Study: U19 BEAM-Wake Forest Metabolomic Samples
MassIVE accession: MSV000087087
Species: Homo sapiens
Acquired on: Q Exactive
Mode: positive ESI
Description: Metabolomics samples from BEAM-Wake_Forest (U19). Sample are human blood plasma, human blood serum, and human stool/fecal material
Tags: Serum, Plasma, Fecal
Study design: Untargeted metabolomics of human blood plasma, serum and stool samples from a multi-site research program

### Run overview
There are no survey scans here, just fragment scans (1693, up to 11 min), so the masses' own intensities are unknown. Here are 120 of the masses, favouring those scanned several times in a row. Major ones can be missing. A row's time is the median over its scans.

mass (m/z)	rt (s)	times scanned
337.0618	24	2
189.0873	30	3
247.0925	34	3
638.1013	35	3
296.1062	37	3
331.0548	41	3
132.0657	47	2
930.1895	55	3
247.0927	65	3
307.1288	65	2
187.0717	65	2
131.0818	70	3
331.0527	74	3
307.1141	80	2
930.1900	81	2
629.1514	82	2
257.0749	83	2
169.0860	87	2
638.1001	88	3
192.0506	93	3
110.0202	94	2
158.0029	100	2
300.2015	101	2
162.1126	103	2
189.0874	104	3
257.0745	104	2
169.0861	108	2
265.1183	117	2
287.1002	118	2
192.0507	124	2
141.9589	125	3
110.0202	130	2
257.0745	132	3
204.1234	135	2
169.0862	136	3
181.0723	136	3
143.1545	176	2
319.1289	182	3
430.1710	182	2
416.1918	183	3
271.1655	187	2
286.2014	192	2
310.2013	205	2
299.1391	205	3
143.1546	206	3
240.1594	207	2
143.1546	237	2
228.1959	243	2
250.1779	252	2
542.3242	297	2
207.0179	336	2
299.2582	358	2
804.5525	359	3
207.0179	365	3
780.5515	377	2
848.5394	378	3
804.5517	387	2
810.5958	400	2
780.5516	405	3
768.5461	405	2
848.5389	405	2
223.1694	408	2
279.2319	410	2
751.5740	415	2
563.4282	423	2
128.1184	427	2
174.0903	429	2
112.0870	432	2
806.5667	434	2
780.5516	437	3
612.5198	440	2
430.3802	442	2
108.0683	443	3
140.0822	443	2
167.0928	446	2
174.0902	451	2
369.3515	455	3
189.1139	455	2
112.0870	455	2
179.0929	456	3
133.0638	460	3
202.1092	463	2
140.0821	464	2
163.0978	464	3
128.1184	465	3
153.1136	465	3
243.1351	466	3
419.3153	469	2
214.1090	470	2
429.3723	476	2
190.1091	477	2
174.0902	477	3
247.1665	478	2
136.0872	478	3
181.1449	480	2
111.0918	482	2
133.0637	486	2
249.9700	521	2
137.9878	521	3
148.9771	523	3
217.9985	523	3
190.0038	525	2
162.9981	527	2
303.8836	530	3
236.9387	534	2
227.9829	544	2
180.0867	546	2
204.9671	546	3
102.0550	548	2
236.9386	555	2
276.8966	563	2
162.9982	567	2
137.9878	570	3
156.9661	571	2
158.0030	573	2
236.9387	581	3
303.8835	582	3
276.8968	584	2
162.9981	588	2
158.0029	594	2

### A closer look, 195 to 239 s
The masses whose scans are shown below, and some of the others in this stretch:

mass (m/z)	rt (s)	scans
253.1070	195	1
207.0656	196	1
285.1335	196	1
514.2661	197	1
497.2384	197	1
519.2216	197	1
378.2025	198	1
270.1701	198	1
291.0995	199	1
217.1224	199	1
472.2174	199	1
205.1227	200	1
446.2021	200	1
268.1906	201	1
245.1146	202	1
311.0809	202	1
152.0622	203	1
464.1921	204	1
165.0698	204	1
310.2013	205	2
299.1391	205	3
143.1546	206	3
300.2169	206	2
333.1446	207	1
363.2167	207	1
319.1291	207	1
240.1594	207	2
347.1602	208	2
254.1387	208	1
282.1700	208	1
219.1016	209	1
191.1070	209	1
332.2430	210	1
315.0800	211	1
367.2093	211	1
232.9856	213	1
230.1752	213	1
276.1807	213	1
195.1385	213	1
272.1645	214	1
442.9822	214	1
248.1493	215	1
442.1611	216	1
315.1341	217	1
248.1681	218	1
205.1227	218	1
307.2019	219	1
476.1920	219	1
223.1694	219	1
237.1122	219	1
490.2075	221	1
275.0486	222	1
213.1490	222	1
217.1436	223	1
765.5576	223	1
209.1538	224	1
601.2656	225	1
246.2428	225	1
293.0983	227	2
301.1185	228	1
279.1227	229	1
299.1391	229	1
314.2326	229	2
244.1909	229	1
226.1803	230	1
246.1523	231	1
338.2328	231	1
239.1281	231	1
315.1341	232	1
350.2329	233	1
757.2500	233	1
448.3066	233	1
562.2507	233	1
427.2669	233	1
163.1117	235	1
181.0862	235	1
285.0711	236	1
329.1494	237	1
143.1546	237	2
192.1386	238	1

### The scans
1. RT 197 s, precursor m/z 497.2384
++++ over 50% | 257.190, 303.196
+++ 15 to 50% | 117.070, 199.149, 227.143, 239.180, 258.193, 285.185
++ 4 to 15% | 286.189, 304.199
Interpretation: Ion C25H37O10+, likely [M+H]+ of C25H36O10; structure open. Confidence 0.88.
Peak formulas, by exact mass: 117.070: C9H9+ | 199.149: C15H19+ | 227.143: C16H19O+ | 239.180: C18H23+ | 257.190: C18H25O+ | 285.185: C19H25O2+ | 303.196: C19H27O3+

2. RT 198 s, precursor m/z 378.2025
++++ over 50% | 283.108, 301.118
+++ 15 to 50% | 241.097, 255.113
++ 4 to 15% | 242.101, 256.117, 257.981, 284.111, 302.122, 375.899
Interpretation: Best ion formula, uncertain: C19H28N3O5+. Confidence 0.51.
Peak formulas, by exact mass: 283.108: C16H15N2O3+ | 301.118: C16H17N2O4+

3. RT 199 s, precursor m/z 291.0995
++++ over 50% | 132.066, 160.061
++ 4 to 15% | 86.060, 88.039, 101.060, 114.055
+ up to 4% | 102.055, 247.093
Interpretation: The ion is C14H20KO4+. Another ion of the same compound would help confirm this. Much of the strong signal is not assigned to this ion.

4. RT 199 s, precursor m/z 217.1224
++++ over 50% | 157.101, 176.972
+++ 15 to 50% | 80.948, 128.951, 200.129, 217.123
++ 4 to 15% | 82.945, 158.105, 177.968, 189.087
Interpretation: The ion is C14H17O2+. Much of the strong signal is not assigned to this ion.

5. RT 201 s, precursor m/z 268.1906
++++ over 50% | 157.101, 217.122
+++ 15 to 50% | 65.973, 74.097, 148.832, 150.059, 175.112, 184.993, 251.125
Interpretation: Best ion formula, uncertain: C15H26NO3+.

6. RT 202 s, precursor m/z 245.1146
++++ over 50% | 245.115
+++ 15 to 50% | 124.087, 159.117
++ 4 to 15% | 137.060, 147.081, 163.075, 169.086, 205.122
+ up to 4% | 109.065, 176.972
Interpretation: Best ion formula, uncertain: C13H18NaO3+. Another ion of the same compound would help confirm this. Confidence 0.90.
Peak formulas, by exact mass: 109.065: C7H9O+ | 137.060: C8H9O2+ | 147.081: C10H11O+ loss of C3H7NaO2 | 159.117: C12H15+ loss of CH3NaO3 | 163.075: C10H11O2+ loss of C3H7NaO | 169.086: C9H13O3+ loss of C4H5Na | 205.122: C13H17O2+ loss of HNaO | 245.115: C13H18NaO3+ precursor

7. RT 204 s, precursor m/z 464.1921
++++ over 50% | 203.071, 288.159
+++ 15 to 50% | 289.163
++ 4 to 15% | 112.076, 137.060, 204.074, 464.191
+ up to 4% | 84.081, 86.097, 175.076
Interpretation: Ion C23H30NO9+, likely [M+H]+ of C23H29NO9; structure open. Confidence 0.98. Class: Organooxygen compounds.
Peak formulas, by exact mass: 112.076: C6H10NO+ | 137.060: C8H9O2+ | 203.071: C12H11O3+ | 288.159: C17H22NO3+ | 464.191: C23H30NO9+ precursor
Structure candidates for C23H29NO9 [M+H]+, most likely first: COc1cc(C=CC=CC(=O)N2CCCCC2)ccc1OC1OC(C(=O)O)C(O)C(O)C1O (in silico) (21%) | COc1ccc(C=CC=CC(=O)N2CCCCC2)cc1OC1OC(C(=O)O)C(O)C(O)C1O (in silico) (3%) | not listed (76%)

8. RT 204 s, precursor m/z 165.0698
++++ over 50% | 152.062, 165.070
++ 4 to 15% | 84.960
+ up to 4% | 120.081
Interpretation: The ion is C13H9+. Confidence 0.96.
Peak formulas, by exact mass: 152.062: C12H8+• | 165.070: C13H9+ precursor

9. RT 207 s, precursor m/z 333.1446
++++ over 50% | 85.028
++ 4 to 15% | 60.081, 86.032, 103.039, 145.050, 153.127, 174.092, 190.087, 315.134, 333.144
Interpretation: Ion C17H21N2O5+, likely [M+H]+ of C17H20N2O5; structure open. A better scan would help confirm this. Confidence 0.71.
Peak formulas, by exact mass: 60.081: C3H10N+ | 85.028: C4H5O2+ | 103.039: C4H7O3+ | 145.050: C6H9O4+ | 153.127: C10H17O+ | 174.092: C11H12NO+ | 190.087: C11H12NO2+ | 315.134: C17H19N2O4+ loss of H2O | 333.144: C17H21N2O5+ precursor

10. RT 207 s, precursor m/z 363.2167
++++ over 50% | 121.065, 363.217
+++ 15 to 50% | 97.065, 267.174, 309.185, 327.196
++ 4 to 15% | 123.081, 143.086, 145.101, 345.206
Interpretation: Neutral formula C21H30O5 ([M+H]+); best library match Hydrocortisone, SMILES CC12CCC(=O)C=C1CCC1C2C(O)CC2(C)C1CCC2(O)C(=O)CO.
Peak formulas, by exact mass: 97.065: C6H9O+ | 121.065: C8H9O+ | 123.081: C8H11O+ | 143.086: C11H11+ | 145.101: C11H13+ | 267.174: C19H23O+ | 309.185: C21H25O2+ loss of 3 H2O | 327.196: C21H27O3+ loss of 2 H2O | 345.206: C21H29O4+ loss of H2O | 363.217: C21H31O5+ precursor

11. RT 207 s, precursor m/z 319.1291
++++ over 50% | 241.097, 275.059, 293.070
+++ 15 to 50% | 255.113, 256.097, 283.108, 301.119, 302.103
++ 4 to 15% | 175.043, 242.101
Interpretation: The ion is C16H19N2O5+. Confidence 0.93.
Peak formulas, by exact mass: 241.097: C14H13N2O2+ loss of C2H6O3 | 255.113: C15H15N2O2+ loss of CH2O2 + H2O | 256.097: C15H14NO3+ loss of CH5NO2 | 283.108: C16H15N2O3+ loss of 2 H2O | 301.119: C16H17N2O4+ loss of H2O | 302.103: C16H16NO5+ loss of NH3

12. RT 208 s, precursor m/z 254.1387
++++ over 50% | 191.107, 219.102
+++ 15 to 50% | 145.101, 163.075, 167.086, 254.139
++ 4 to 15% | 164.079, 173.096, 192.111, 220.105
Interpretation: Ibuprofen carboxy acid, CC(Cc1ccc(C(C)C(=O)O)cc1)C(=O)O; C13H16O4, [M+NH4]+. No standard was run. Confidence 0.92.
Peak formulas, by exact mass: 145.101: C11H13+ | 163.075: C10H11O2+ loss of C3H9NO2 | 173.096: C12H13O+ | 191.107: C12H15O2+ loss of CH5NO2 | 219.102: C13H15O3+ loss of H2O + NH3 | 254.139: C13H20NO4+ precursor
Structure candidates for C13H16O4 [M+NH4]+, most likely first: Ibuprofen carboxy acid, CC(Cc1ccc(C(C)C(=O)O)cc1)C(=O)O (92%) | not listed (8%)

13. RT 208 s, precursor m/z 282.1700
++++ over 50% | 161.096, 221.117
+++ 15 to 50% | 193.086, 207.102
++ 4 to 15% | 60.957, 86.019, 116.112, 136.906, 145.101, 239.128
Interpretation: The ion is C15H24NO4+. Confidence 0.99.
Peak formulas, by exact mass: 145.101: C11H13+ | 161.096: C11H13O+ | 193.086: C11H13O3+ loss of C4H11NO | 207.102: C12H15O3+ loss of C3H9NO | 221.117: C13H17O3+ loss of C2H7NO | 239.128: C13H19O4+ loss of C2H5N

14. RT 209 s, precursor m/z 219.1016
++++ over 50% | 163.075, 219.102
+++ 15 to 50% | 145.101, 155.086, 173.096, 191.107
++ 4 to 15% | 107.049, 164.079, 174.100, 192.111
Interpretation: Appears at about the same time as scan 12, and together they fit one molecule, C13H16O4, as [M+NH4]+ there and [M+H-H2O]+ here. That would make the ion C13H15O3+.
Peak formulas, by exact mass: 107.049: C7H7O+ | 145.101: C11H13+ loss of C2H2O3 | 155.086: C12H11+ loss of CH2O2 + H2O | 163.075: C10H11O2+ loss of C3H4O | 173.096: C12H13O+ loss of CH2O2 | 191.107: C12H15O2+ loss of CO | 219.102: C13H15O3+ precursor

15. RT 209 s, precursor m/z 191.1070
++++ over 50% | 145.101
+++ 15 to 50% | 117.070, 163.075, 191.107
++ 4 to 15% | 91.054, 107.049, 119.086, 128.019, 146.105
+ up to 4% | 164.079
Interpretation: The ion is C12H15O2+. May be an in-source fragment. Confidence 1.00.
Peak formulas, by exact mass: 91.054: C7H7+ | 107.049: C7H7O+ loss of C5H8O | 117.070: C9H9+ loss of C3H6O2 | 119.086: C9H11+ loss of C3H4O2 | 145.101: C11H13+ loss of CH2O2 | 163.075: C10H11O2+ loss of C2H4 | 191.107: C12H15O2+ precursor

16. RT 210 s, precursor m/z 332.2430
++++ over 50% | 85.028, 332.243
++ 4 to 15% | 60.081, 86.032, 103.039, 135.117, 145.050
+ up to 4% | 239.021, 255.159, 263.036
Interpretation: acylcarnitine; CAR 10:0;O; C17H33NO5; [M+H]+. The places of the oxygens and of any double bond are not determined.
Peak formulas, by exact mass: 60.081: C3H10N+ | 85.028: C4H5O2+ | 103.039: C4H7O3+ | 135.117: C10H15+ | 145.050: C6H9O4+ | 332.243: C17H34NO5+ precursor

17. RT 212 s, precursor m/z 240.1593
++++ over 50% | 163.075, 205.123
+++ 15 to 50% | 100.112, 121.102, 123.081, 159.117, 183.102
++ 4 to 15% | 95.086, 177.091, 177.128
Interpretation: Ion C13H22NO3+, likely [M+NH4]+ of C13H18O3; structure open. Confidence 0.93.
Peak formulas, by exact mass: 95.086: C7H11+ | 121.102: C9H13+ | 123.081: C8H11O+ | 159.117: C12H15+ | 163.075: C10H11O2+ | 177.091: C11H13O2+ | 177.128: C12H17O+ loss of CH5NO2 | 183.102: C10H15O3+ loss of C3H7N | 205.123: C13H17O2+ loss of H2O + NH3
Structure candidates for C13H18O3 [M+NH4]+, most likely first: 2-Hydroxyibuprofen, CC(C(=O)O)c1ccc(CC(C)(C)O)cc1 (45%) | 5-(2-methylprop-2-enyl)-3-(4-oxopentylidene)oxolan-2-one, C=C(C)CC1CC(=CCCC(C)=O)C(=O)O1 (4%) | not listed (51%)

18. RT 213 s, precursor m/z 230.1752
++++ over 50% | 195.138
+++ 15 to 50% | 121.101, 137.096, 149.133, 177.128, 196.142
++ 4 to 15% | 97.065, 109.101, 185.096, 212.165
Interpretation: The ion is C12H24NO3+. Confidence 1.00.
Peak formulas, by exact mass: 97.065: C6H9O+ | 109.101: C8H13+ | 121.101: C9H13+ | 137.096: C9H13O+ | 149.133: C11H17+ | 177.128: C12H17O+ loss of 2 H2O + NH3 | 195.138: C12H19O2+ loss of H2O + NH3 | 212.165: C12H22NO2+ loss of H2O

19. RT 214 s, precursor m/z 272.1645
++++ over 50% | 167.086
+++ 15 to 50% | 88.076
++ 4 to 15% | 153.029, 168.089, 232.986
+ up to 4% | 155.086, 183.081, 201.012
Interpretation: Level 3: C17H21NO2 | [M+H]+ | Diphenhydramine-N-oxide or isomer | C[N+](C)([O-])CCOC(c1ccccc1)c1ccccc1.
Peak formulas, by exact mass: 88.076: C4H10NO+ | 155.086: C12H11+ | 167.086: C13H11+

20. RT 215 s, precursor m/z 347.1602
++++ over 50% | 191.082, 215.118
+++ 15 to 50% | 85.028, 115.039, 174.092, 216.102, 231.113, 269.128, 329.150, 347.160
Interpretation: Best ion formula, uncertain: C18H23N2O5+. Confidence 0.75.
Peak formulas, by exact mass: 85.028: C4H5O2+ | 115.039: C5H7O3+ | 174.092: C11H12NO+ | 191.082: C10H11N2O2+ | 215.118: C13H15N2O+ | 216.102: C13H14NO2+ | 231.113: C13H15N2O2+ | 269.128: C16H17N2O2+ loss of C2H6O3 | 329.150: C18H21N2O4+ loss of H2O | 347.160: C18H23N2O5+ precursor

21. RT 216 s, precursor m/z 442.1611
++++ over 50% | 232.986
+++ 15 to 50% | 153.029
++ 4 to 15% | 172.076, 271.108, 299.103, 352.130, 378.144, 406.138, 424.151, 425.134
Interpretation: Neutral losses: H2O to 424.151. Tentative formulas, best first: C19H30ClNNaO7+, score 0.13.

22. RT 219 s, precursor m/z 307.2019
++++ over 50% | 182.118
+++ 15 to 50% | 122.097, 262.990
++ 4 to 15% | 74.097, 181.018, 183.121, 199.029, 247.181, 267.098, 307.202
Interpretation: Ion C17H27N2O3+, likely [M+H]+ of C17H26N2O3; structure open. A better scan would help confirm this. Confidence 0.75.
Peak formulas, by exact mass: 74.097: C4H12N+ | 122.097: C8H12N+ | 182.118: C10H16NO2+ | 247.181: C15H23N2O+ loss of C2H4O2 | 307.202: C17H27N2O3+ precursor

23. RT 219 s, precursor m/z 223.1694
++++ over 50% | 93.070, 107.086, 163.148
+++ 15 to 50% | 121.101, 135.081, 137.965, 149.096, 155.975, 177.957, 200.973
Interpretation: The ion is C14H23O2+. Confidence 0.97.
Peak formulas, by exact mass: 93.070: C7H9+ | 107.086: C8H11+ | 121.101: C9H13+ | 135.081: C9H11O+ loss of C5H12O | 149.096: C10H13O+ loss of C4H10O | 163.148: C12H19+ loss of C2H4O2

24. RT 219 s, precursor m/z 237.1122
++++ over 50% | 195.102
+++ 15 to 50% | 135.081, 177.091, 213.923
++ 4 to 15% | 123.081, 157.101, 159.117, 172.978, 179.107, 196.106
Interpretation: The ion is C13H17O4+. Confidence 0.98.
Peak formulas, by exact mass: 123.081: C8H11O+ | 135.081: C9H11O+ | 157.101: C12H13+ loss of CH4O4 | 159.117: C12H15+ loss of CH2O4 | 177.091: C11H13O2+ loss of C2H4O2 | 179.107: C11H15O2+ loss of C2H2O2 | 195.102: C11H15O3+ loss of C2H2O

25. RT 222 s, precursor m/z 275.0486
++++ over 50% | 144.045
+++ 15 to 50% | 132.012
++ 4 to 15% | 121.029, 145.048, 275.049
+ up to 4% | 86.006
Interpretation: Ion C13H11N2O3S+, likely [M+H]+ of C13H10N2O3S; structure open. Confidence 0.98.
Peak formulas, by exact mass: 121.029: C7H5O2+ | 132.012: C4H6NO2S+ | 144.045: C9H6NO+ | 275.049: C13H11N2O3S+ precursor
Structure candidates for C13H10N2O3S [M+H]+, most likely first: Indolokine A4, O=C(C1=NC(C(=O)O)CS1)c1c[nH]c2ccccc12 (49%) | not listed (51%)

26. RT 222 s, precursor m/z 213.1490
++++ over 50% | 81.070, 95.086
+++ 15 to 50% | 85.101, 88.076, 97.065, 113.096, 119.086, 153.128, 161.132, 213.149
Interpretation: The ion is C12H21O3+. Confidence 0.96.
Peak formulas, by exact mass: 81.070: C6H9+ | 85.101: C6H13+ | 95.086: C7H11+ | 97.065: C6H9O+ | 113.096: C7H13O+ | 119.086: C9H11+ | 153.128: C10H17O+ loss of C2H4O2 | 213.149: C12H21O3+ precursor

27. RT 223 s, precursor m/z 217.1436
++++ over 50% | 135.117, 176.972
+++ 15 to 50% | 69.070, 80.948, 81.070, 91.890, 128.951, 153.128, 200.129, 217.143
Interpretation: Best ion formula, uncertain: C11H21O4+. Much of the strong signal is not assigned to this ion.

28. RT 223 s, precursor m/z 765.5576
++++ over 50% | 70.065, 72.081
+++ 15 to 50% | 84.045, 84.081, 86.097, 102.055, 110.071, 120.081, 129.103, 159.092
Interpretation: By mass alone: 159.092 C10H11N2+, 129.103 C6H13N2O+, 120.081 C8H10N+, 110.071 C5H8N3+, 102.055 C4H8NO2+, 86.097 C5H12N+, 84.081 C5H10N+, 84.045 C4H6NO+, 72.081 C4H10N+, 70.065 C4H8N+.

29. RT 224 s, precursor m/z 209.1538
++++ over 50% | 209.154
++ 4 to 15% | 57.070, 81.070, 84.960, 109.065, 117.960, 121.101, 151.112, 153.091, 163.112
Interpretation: The ion is C13H21O2+. Confidence 1.00.
Peak formulas, by exact mass: 57.070: C4H9+ | 81.070: C6H9+ | 109.065: C7H9O+ | 121.101: C9H13+ loss of C4H8O2 | 151.112: C10H15O+ loss of C3H6O | 153.091: C9H13O2+ loss of C4H8 | 163.112: C11H15O+ loss of C2H6O | 209.154: C13H21O2+ precursor
Structure candidates for C13H20O2 [M+H]+, most likely first: CC(=O)C=CC12OC1(C)CCCC2(C)C (41%) | hydroxy-beta-ionone, CC(=O)C=CC1=C(C)CC(O)CC1(C)C (4%) | not listed (55%)

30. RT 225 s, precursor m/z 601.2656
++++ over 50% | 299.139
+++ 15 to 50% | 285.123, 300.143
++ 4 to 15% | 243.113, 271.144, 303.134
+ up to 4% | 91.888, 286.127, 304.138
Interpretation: The ion is C33H37N4O7+. Confidence 0.95. Class: Tetrapyrroles and derivatives.
Peak formulas, by exact mass: 243.113: C14H15N2O2+ | 271.144: C16H19N2O2+ | 285.123: C16H17N2O3+ | 299.139: C17H19N2O3+ | 303.134: C16H19N2O4+

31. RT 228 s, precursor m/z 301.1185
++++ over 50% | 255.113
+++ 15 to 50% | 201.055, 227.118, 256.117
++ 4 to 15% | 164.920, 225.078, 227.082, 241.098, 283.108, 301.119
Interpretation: Ion C16H17N2O4+, likely [M+H]+ of C16H16N2O4; structure open. Confidence 0.90.
Peak formulas, by exact mass: 201.055: C12H9O3+ | 225.078: C14H11NO2+• | 227.082: C13H11N2O2+ loss of C3H6O2 | 227.118: C14H15N2O+ loss of C2H2O3 | 241.098: C14H13N2O2+ loss of C2H4O2 | 255.113: C15H15N2O2+ loss of CH2O2 | 283.108: C16H15N2O3+ loss of H2O | 301.119: C16H17N2O4+ precursor

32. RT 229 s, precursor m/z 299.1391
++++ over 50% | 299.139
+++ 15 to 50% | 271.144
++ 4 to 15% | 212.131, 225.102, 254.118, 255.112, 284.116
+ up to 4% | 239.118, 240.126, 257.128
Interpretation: Best ion formula, uncertain: C17H19N2O3+. Confidence 0.52.
Peak formulas, by exact mass: 212.131: C14H16N2+• | 225.102: C14H13N2O+ loss of C3H6O2 | 239.118: C15H15N2O+ loss of C2H4O2 | 240.126: C15H16N2O+• | 254.118: C16H16NO2+ loss of CH3NO | 255.112: C15H15N2O2+ loss of C2H4O | 257.128: C15H17N2O2+ loss of C2H2O | 271.144: C16H19N2O2+ loss of CO | 284.116: C16H16N2O3+• | 299.139: C17H19N2O3+ precursor

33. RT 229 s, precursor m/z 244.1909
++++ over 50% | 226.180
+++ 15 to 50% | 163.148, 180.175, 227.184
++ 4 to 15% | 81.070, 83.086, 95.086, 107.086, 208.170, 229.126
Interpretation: Ion C13H26NO3+, likely [M+H]+ of C13H25NO3; structure open. Confidence 0.97.
Peak formulas, by exact mass: 81.070: C6H9+ | 83.086: C6H11+ | 95.086: C7H11+ | 107.086: C8H11+ | 163.148: C12H19+ | 180.175: C12H22N+ loss of CH2O2 + H2O | 208.170: C13H22NO+ loss of 2 H2O | 226.180: C13H24NO2+ loss of H2O
Structure candidates for C13H25NO3 [M+H]+, most likely first: 13-amino-13-oxotridecanoic acid, NC(=O)CCCCCCCCCCCC(=O)O (in silico) (21%) | not listed (79%)

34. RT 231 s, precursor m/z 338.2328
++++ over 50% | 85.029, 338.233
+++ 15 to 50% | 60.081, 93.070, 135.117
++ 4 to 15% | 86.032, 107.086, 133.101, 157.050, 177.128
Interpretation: Ion C19H32NO4+, likely [M+H]+ of C19H31NO4; structure open. Confidence 0.79.
Peak formulas, by exact mass: 60.081: C3H10N+ | 85.029: C4H5O2+ | 93.070: C7H9+ | 107.086: C8H11+ | 133.101: C10H13+ | 135.117: C10H15+ | 157.050: C7H9O4+ | 177.128: C12H17O+ | 338.233: C19H32NO4+ precursor

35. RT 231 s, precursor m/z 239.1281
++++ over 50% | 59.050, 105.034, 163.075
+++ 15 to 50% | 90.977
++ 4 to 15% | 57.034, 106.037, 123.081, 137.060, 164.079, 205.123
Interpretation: Ion C13H19O4+, likely [M+H]+ of C13H18O4; structure open. Confidence 0.95.
Peak formulas, by exact mass: 57.034: C3H5O+ | 59.050: C3H7O+ | 105.034: C7H5O+ | 123.081: C8H11O+ | 137.060: C8H9O2+ | 163.075: C10H11O2+ loss of C3H8O2
Structure candidates for C13H18O4 [M+H]+, most likely first: 1-(2-hydroxypropoxy)propan-2-yl benzoate, CC(O)COCC(C)OC(=O)c1ccccc1 (10%) | not listed (90%)

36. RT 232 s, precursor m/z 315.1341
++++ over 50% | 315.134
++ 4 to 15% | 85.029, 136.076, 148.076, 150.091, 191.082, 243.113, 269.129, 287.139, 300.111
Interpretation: Ion C17H19N2O4+, likely [M+H]+ of C17H18N2O4; structure open. Confidence 0.76.
Peak formulas, by exact mass: 85.029: C4H5O2+ | 136.076: C8H10NO+ | 148.076: C9H10NO+ | 150.091: C9H12NO+ | 191.082: C10H11N2O2+ | 243.113: C14H15N2O2+ loss of C3H4O2 | 269.129: C16H17N2O2+ loss of CH2O2 | 287.139: C16H19N2O3+ loss of CO | 300.111: C16H16N2O4+• | 315.134: C17H19N2O4+ precursor

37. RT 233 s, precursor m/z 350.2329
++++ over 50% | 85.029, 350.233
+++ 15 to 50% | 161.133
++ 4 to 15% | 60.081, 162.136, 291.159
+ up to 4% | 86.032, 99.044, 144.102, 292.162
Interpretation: The ion is C20H32NO4+. Confidence 1.00.
Peak formulas, by exact mass: 60.081: C3H10N+ | 85.029: C4H5O2+ | 161.133: C12H17+ | 291.159: C17H23O4+ loss of C3H9N | 350.233: C20H32NO4+ precursor

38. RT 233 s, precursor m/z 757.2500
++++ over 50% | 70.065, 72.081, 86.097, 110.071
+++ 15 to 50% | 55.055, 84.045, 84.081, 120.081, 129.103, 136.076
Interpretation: By mass alone: 136.076 C8H10NO+, 129.103 C6H13N2O+, 120.081 C8H10N+, 110.071 C5H8N3+, 86.097 C5H12N+, 84.081 C5H10N+, 84.045 C4H6NO+, 72.081 C4H10N+, 70.065 C4H8N+, 55.055 C4H7+.

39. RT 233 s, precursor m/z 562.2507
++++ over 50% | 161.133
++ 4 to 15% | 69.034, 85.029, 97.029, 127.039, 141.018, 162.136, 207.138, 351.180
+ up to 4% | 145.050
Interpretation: Ion C25H40NO13+, likely [M+NH4]+ of C25H36O13; structure open. Confidence 0.99.
Peak formulas, by exact mass: 69.034: C4H5O+ | 85.029: C4H5O2+ | 97.029: C5H5O2+ | 127.039: C6H7O3+ | 141.018: C6H5O4+ | 161.133: C12H17+ | 207.138: C13H19O2+ | 351.180: C19H27O6+

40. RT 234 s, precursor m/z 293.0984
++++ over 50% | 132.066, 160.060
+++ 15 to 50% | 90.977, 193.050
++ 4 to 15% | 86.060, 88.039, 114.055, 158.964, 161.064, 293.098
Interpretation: Ion C10H17N2O8+, likely [M+H]+ of C10H16N2O8; structure open. Confidence 0.72.
Peak formulas, by exact mass: 86.060: C4H8NO+ | 88.039: C3H6NO2+ | 114.055: C5H8NO2+ | 132.066: C5H10NO3+ | 160.060: C6H10NO4+ | 293.098: C10H17N2O8+ precursor

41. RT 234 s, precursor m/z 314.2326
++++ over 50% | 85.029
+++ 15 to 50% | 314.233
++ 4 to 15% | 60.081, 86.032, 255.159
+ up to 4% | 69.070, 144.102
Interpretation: [M+H]+ of CAR 10:1, C17H31NO4 (rule-based lipid annotation). The chain is known only by its carbons and double bonds.
Peak formulas, by exact mass: 60.081: C3H10N+ | 85.029: C4H5O2+ | 255.159: C14H23O4+ loss of C3H9N | 314.233: C17H32NO4+ precursor

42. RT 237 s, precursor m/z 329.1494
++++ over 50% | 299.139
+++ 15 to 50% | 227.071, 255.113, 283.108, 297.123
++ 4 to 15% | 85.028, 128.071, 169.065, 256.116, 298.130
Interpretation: Best ion formula, uncertain: C18H21N2O4+. Confidence 0.59.
Peak formulas, by exact mass: 85.028: C4H5O2+ | 128.071: C6H10NO2+ | 169.065: C12H9O+ | 227.071: C14H11O3+ | 255.113: C15H15N2O2+ loss of C3H6O2 | 283.108: C16H15N2O3+ loss of C2H6O | 297.123: C17H17N2O3+ loss of CH4O | 299.139: C17H19N2O3+ loss of CH2O

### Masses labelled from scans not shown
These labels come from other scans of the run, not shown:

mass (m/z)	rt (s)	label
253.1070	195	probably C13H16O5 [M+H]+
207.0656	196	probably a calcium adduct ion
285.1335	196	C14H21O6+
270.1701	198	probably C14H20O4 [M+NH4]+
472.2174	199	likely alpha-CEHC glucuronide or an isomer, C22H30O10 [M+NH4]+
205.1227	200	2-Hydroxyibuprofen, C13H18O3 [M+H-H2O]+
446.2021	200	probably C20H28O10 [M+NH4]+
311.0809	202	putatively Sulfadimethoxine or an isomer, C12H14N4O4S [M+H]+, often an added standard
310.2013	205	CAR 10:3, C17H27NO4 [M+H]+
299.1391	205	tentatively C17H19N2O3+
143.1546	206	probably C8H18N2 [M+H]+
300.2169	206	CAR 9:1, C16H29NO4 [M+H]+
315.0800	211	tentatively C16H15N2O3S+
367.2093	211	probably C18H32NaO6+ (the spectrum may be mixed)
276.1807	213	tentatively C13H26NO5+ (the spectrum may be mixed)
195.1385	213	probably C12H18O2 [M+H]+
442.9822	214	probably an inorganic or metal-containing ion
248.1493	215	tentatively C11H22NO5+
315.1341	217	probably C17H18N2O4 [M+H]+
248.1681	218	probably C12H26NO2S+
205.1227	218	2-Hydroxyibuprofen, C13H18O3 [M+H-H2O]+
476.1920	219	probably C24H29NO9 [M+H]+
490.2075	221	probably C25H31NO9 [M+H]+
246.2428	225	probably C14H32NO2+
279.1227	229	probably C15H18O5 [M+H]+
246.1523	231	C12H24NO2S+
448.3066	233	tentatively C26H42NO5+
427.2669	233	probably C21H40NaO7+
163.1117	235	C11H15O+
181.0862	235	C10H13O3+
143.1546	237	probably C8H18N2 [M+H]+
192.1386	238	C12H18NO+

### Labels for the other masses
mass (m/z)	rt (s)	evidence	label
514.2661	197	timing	probably [M+NH4]+ of the molecule that gives 497.2384 (C25H36O10)
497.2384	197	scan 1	probably C25H36O10 [M+H]+
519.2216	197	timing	probably [M+Na]+ of the molecule that gives 497.2384 (C25H36O10)
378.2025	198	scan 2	tentatively C19H28N3O5+
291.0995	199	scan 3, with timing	probably [M+K]+ of the molecule that gives 270.1701 (C14H20O4)
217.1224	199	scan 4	probably C14H17O2+ (the spectrum may be mixed)
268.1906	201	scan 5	tentatively C15H26NO3+
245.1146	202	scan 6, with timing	probably [M+Na]+ of the molecule that gives 205.1227 (2-Hydroxyibuprofen)
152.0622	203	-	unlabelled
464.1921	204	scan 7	probably C23H29NO9 [M+H]+
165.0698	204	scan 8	C13H9+
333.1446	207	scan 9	probably C17H20N2O5 [M+H]+
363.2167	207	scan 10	putatively Hydrocortisone, C21H30O5 [M+H]+
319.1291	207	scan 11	C16H19N2O5+
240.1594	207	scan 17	probably C13H18O3 [M+NH4]+
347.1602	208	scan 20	tentatively C18H23N2O5+
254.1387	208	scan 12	Ibuprofen carboxy acid, C13H16O4 [M+NH4]+
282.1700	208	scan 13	C15H24NO4+
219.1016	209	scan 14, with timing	probably [M+H-H2O]+ of the molecule that gives 254.1387 (Ibuprofen carboxy acid)
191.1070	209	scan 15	C12H15O2+
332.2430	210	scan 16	CAR 10:0;O, C17H33NO5 [M+H]+
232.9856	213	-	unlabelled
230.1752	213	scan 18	C12H24NO3+
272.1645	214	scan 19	tentatively Diphenhydramine-N-oxide or an isomer, C17H21NO2 [M+H]+
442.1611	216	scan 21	unlabelled
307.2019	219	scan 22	probably C17H26N2O3 [M+H]+
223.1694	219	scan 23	C14H23O2+
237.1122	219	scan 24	C13H17O4+
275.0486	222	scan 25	probably C13H10N2O3S [M+H]+
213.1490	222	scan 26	C12H21O3+
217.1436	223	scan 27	tentatively C11H21O4+ (the spectrum may be mixed)
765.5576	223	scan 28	unlabelled
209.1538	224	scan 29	C13H21O2+
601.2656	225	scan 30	C33H37N4O7+
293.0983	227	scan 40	probably C10H16N2O8 [M+H]+
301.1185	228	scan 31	probably C16H16N2O4 [M+H]+
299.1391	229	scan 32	tentatively C17H19N2O3+
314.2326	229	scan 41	CAR 10:1, C17H31NO4 [M+H]+
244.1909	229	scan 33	probably C13H25NO3 [M+H]+
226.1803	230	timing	probably [M+H-H2O]+ of the molecule that gives 244.1909 (C13H25NO3)
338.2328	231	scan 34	probably C19H31NO4 [M+H]+
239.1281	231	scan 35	probably C13H18O4 [M+H]+
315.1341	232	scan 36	probably C17H18N2O4 [M+H]+
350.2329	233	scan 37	C20H32NO4+
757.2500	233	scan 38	unlabelled
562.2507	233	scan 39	probably C25H36O13 [M+NH4]+
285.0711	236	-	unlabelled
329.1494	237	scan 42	tentatively C18H21N2O4+

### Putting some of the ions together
- At 197 s, 3 masses probably come from one molecule, C25H36O10: 497.2384 [M+H]+, 519.2216 [M+Na]+ and 514.2661 [M+NH4]+.
- At 198 s, 2 masses probably come from one molecule, C14H20O4: 270.1701 [M+NH4]+ and 291.0995 [M+K]+.
- At 200 s, 2 masses probably come from one molecule, 2-Hydroxyibuprofen (C13H18O3): 205.1227 [M+H-H2O]+ and 245.1146 [M+Na]+.
- At 208 s, 2 masses probably come from one molecule, Ibuprofen carboxy acid (C13H16O4): 254.1387 [M+NH4]+ and 219.1016 [M+H-H2O]+.
- At 229 s, 2 masses probably come from one molecule, C13H25NO3: 244.1909 [M+H]+ and 226.1803 [M+H-H2O]+.